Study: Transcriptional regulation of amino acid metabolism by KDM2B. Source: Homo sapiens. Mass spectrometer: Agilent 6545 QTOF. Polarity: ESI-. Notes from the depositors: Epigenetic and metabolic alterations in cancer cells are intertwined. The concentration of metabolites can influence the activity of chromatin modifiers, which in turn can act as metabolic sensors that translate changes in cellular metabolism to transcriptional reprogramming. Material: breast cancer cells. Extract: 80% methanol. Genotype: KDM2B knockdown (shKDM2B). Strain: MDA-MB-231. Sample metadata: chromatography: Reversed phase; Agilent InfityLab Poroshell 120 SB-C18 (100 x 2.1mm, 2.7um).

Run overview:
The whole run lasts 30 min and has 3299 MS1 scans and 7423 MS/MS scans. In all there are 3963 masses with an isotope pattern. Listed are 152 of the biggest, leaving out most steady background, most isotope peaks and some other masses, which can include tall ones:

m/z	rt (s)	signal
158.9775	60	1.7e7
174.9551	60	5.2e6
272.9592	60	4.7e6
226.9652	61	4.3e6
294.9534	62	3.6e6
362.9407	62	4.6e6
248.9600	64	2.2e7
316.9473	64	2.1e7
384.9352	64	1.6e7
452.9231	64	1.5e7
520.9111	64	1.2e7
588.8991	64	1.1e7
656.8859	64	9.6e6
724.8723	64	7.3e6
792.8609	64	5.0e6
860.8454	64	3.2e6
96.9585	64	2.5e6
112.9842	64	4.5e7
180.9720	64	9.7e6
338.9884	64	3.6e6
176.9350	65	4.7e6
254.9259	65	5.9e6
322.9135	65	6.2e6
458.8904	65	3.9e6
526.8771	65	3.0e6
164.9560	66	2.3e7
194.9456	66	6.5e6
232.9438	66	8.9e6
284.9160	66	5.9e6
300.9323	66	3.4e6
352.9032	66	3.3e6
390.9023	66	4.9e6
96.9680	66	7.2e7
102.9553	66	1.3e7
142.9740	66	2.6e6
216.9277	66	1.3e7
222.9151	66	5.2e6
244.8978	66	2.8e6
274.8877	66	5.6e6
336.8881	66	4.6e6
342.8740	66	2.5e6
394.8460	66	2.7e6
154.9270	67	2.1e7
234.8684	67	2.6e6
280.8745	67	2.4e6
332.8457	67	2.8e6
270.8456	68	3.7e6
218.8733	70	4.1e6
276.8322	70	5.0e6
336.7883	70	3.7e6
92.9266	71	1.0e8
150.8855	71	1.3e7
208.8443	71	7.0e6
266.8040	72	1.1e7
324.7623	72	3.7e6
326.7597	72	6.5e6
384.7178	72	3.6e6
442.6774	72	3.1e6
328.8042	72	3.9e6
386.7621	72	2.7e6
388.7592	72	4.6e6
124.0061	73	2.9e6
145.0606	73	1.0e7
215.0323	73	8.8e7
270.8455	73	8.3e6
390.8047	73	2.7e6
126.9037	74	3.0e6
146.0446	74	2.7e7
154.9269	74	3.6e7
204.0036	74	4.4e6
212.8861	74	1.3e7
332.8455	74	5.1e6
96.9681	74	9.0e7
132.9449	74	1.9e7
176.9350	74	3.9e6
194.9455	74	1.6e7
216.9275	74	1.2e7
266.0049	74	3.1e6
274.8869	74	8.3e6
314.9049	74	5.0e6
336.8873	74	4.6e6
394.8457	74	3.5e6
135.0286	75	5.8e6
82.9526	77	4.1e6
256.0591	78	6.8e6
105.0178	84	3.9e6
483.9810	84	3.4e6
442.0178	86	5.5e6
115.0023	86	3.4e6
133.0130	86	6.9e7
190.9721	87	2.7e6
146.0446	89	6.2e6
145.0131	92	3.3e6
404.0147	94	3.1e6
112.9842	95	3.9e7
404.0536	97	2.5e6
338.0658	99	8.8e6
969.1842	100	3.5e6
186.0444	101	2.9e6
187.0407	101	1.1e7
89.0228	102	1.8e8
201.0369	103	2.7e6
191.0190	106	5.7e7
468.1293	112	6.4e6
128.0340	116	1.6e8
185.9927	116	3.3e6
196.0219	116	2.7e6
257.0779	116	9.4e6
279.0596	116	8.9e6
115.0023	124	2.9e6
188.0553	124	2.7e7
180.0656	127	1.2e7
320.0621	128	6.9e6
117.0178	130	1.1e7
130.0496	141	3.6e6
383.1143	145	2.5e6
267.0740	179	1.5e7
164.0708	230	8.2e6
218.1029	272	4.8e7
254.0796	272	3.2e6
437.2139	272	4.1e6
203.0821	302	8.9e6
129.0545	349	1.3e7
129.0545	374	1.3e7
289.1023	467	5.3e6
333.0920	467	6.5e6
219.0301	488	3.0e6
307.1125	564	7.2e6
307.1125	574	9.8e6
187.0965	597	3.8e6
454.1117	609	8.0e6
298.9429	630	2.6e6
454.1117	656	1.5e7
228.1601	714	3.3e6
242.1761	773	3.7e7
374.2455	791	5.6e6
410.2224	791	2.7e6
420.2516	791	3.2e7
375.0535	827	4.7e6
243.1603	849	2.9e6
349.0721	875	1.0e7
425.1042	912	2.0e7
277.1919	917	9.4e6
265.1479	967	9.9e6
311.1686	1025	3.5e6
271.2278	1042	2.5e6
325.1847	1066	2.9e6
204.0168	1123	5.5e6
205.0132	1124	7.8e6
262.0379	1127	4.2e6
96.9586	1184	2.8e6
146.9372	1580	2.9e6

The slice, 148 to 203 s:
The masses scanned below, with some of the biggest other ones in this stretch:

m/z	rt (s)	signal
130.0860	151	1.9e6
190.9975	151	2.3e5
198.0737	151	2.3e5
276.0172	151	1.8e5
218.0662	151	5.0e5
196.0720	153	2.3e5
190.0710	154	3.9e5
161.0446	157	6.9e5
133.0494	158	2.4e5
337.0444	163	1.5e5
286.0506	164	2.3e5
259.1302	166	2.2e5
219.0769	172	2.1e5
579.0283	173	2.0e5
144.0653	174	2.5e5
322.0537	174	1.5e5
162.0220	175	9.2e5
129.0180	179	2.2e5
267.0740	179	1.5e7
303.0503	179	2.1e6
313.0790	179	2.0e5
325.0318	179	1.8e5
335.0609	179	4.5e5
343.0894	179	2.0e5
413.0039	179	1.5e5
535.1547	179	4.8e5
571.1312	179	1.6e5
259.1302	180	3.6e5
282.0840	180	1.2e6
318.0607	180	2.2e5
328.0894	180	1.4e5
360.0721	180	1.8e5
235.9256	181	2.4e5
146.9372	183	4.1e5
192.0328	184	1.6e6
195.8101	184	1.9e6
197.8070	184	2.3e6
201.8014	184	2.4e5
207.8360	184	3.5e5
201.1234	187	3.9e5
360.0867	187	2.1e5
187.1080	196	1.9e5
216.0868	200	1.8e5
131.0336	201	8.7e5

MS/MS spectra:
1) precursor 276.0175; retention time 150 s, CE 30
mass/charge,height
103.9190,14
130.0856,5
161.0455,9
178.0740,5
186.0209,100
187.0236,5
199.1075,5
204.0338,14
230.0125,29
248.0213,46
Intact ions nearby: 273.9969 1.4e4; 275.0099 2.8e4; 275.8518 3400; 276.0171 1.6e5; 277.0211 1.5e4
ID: Candidate ion formulas, none certain: C9H10NO7S-, score 0.42. Mass differences fit CO to 248.0213.

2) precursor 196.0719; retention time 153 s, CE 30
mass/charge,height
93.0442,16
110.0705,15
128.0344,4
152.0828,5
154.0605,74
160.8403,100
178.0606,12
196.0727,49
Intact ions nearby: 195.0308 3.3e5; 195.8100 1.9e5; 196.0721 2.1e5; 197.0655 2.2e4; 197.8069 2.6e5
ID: Tentative composition C8H10N3O3-.
Assigned peaks:
93.0442: C5H5N2-
110.0705: C5H8N3- loss of C3H2O3
128.0344: C5H6NO3- loss of C3H4N2
154.0605: C6H8N3O2- loss of C2H2O
178.0606: C8H8N3O2- loss of H2O
196.0727: C8H10N3O3- (precursor)

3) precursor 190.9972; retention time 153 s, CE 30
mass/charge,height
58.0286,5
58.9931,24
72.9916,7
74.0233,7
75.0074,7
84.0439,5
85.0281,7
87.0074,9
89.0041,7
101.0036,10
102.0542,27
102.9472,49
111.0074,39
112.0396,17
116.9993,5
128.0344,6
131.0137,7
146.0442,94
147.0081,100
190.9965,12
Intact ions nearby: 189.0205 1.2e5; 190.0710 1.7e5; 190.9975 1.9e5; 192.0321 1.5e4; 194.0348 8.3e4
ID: Tentative composition C9H3O5-. Some main peaks are unassigned, so the spectrum may be mixed.

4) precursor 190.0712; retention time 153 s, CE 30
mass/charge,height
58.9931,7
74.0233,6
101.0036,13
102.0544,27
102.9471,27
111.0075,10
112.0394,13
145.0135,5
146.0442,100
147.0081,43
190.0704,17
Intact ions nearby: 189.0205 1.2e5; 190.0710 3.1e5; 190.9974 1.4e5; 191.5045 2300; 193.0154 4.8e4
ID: Ion C7H12NO5-, likely [M-H]- of C7H13NO5; structure open. Likely class: Carboxylic acids and derivatives.
Assigned peaks:
74.0233: C2H4NO2-
102.0544: C4H8NO2- loss of C3H4O3
111.0075: C5H3O3-
112.0394: C5H6NO2- loss of C2H6O3
145.0135: C5H5O5- loss of C2H7N
146.0442: C5H8NO4- loss of C2H4O
190.0704: C7H12NO5- (precursor)

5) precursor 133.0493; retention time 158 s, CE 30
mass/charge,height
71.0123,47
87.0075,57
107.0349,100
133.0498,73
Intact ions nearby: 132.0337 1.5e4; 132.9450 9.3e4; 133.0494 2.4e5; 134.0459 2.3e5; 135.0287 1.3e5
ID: Ion C5H9O4-, likely [M-H]- of C5H10O4; structure open.
Assigned peaks:
71.0123: C3H3O2- loss of C2H6O2
87.0075: C3H3O3- loss of C2H6O
107.0349: C3H7O4- loss of C2H2
133.0498: C5H9O4- (precursor)
Possible structures for C5H10O4 [M-H]- (probability):
2,5-Anhydro-xylitol, OCC1OCC(O)C1O 0.10
2,3-Dihydroxy-2-Methylbutanoic Acid, CC(O)C(C)(O)C(=O)O 0.10
something else 0.80

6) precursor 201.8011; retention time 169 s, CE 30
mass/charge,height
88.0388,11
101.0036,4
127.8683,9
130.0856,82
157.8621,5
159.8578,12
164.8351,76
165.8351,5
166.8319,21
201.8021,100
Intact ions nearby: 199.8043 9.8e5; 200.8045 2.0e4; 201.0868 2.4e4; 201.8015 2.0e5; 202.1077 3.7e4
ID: Reads as inorganic or metal-containing ion.

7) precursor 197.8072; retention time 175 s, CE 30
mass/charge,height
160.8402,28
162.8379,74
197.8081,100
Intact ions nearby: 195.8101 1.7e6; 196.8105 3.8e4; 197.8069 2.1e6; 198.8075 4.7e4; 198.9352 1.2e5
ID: Reads as inorganic or metal-containing ion.

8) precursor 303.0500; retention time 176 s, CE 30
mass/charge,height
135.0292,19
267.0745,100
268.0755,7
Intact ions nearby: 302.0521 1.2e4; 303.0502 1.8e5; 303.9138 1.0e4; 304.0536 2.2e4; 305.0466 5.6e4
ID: The ion is C10H12ClN4O5-. Another ion of the same compound would help confirm this.

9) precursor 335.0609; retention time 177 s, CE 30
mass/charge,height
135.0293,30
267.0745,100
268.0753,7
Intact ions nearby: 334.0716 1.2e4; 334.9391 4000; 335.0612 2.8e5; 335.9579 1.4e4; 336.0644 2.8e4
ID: Appears at about the same time as scan 8, and the two masses fit one molecule, C10H12N4O5, as [M+Cl]- there and [M-H+HCOONa]- here. So this ion is probably C11H12N4NaO7-.

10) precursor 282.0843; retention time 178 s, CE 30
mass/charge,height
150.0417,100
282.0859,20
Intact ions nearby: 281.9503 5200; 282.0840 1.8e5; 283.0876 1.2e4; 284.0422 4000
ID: [M-H]- of C10H13N5O5; best candidate, uncertain: Guanosine, Nc1nc2c(ncn2C2OC(CO)C(O)C2O)c(=O)[nH]1. Likely class: Purine nucleosides.
Assigned peaks:
150.0417: C5H4N5O-
Possible structures for C10H13N5O5 [M-H]- (probability):
Guanosine, Nc1nc2c(ncn2C2OC(CO)C(O)C2O)c(=O)[nH]1 0.65
Crotonoside, Nc1nc(O)nc2c1ncn2C1OC(CO)C(O)C1O 0.06
something else 0.29

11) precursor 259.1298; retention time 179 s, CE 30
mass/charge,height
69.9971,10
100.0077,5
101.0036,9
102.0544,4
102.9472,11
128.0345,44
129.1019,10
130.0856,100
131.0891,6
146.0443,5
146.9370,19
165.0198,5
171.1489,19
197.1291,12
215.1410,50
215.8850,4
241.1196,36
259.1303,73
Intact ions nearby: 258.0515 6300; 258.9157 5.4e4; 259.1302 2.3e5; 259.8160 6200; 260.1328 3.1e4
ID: Mass differences fit C5H7NO3 to 130.0856.

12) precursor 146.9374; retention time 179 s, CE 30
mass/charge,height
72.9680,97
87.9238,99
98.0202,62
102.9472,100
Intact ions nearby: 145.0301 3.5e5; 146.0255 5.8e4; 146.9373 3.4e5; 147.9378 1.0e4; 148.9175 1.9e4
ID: Reads as inorganic or metal-containing ion.

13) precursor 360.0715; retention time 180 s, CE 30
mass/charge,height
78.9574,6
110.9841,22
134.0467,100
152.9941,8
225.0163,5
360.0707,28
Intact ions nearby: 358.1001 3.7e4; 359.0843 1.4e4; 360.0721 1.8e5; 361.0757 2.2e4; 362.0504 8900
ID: Likely COP(=O)(O)OCC1OC(n2cnc3c(N)ncnc32)C(O)C1O (C11H16N5O7P, [M-H]-). Likely class: Purine nucleotides.
Assigned peaks:
110.9841: CH4O4P-
134.0467: C5H4N5- deprotonated adenine
152.9941: C3H6O5P- glycerophosphate minus water
225.0163: C7H6N4O3P-
360.0707: C11H15N5O7P- (precursor)
Possible structures for C11H16N5O7P [M-H]- (probability):
COP(=O)(O)OCC1OC(n2cnc3c(N)ncnc32)C(O)C1O 0.72
COP(=O)(O)OC1C(CO)OC(n2cnc3c(N)ncnc32)C1O 0.03
something else 0.25

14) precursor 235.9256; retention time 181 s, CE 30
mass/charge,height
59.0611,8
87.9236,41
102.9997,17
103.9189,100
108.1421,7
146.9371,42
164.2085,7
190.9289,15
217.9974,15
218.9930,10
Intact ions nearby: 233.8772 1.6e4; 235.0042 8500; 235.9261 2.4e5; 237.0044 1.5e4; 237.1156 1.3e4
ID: Reads as inorganic or metal-containing ion.

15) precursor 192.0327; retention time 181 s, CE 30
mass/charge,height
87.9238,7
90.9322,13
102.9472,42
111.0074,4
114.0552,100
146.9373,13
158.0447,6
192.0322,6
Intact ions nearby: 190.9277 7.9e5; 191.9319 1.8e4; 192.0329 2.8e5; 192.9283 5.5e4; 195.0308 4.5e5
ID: No confident match or formula.

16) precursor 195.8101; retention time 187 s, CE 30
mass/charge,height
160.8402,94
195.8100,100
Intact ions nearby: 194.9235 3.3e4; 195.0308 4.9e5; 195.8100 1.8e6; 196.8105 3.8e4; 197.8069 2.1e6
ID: Reads as inorganic or metal-containing ion.

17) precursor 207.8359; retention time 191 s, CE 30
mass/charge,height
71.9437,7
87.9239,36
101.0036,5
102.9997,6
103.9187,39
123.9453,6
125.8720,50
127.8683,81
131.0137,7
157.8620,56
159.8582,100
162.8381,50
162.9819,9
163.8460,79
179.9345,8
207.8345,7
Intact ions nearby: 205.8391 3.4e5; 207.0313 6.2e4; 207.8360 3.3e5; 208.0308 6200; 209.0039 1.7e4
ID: Reads as inorganic or metal-containing ion.

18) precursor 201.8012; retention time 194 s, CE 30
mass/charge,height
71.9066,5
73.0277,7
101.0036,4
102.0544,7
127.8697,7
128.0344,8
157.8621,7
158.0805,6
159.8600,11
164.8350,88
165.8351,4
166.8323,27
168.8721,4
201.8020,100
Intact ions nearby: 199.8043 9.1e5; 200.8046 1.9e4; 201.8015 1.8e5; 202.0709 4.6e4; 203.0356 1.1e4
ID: Reads as inorganic or metal-containing ion.

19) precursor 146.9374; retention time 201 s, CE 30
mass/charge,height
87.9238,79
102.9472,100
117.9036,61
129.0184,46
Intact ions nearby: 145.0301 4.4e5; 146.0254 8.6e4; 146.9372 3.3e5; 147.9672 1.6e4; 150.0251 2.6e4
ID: Reads as inorganic or metal-containing ion.

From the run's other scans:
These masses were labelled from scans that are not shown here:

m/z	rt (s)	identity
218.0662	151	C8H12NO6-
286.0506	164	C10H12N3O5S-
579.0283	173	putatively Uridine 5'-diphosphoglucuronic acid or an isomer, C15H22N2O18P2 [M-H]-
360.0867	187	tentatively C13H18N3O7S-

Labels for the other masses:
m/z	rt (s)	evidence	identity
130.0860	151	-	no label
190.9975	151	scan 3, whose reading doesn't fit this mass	no label
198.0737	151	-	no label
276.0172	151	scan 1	no label
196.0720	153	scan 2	tentatively C8H10N3O3-
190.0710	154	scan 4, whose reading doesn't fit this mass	no label
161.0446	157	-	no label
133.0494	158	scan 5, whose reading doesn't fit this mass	no label
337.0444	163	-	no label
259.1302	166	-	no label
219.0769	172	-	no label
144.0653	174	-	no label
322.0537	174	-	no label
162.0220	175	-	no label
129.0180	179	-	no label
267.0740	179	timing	probably [M-H]- of the molecule that gives 303.0503 (C10H12N4O5)
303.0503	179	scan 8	probably C10H12ClN4O5-, which with 267.0740, 313.0790, 335.0609 and 535.1547 fits [M+Cl]- of C10H12N4O5
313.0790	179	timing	probably [M+HCOO]- of the molecule that gives 303.0503 (C10H12N4O5)
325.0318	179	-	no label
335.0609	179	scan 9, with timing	probably [M-H+HCOONa]- of the molecule that gives 303.0503 (C10H12N4O5)
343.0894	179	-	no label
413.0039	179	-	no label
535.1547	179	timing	probably [2M-H]- of the molecule that gives 303.0503 (C10H12N4O5)
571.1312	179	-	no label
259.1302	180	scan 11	no label
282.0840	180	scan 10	tentatively Guanosine, C10H13N5O5 [M-H]-
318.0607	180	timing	probably [M+Cl]- of the molecule that gives 282.0840 (tentatively Guanosine)
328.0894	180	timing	probably [M+HCOO]- of the molecule that gives 282.0840 (tentatively Guanosine)
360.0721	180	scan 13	likely COP(=O)(O)OCC1OC(n2cnc3c(N)ncnc32)C(O)C1O, C11H16N5O7P [M-H]-
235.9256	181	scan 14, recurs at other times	probably an inorganic or metal-containing ion (perhaps background, or a peak's tail)
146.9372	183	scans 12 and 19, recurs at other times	probably an inorganic or metal-containing ion (perhaps background, or a peak's tail)
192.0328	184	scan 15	no label
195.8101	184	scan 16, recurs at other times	probably an inorganic or metal-containing ion (perhaps background, or a peak's tail)
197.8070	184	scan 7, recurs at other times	probably an inorganic or metal-containing ion (perhaps background, or a peak's tail)
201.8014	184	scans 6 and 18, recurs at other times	probably an inorganic or metal-containing ion (perhaps background, or a peak's tail)
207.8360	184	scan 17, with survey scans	probably an isotope peak of 205.8391
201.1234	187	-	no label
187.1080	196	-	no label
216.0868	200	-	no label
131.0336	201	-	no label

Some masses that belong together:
- At 179 s, 5 masses probably come from one molecule, C10H12N4O5: 303.0503 [M+Cl]-, 267.0740 [M-H]-, 313.0790 [M+HCOO]-, 335.0609 [M-H+HCOONa]- and 535.1547 [2M-H]-.
- At 180 s, 3 masses probably come from one molecule, tentatively Guanosine (C10H13N5O5): 282.0840 [M-H]-, 328.0894 [M+HCOO]- and 318.0607 [M+Cl]-.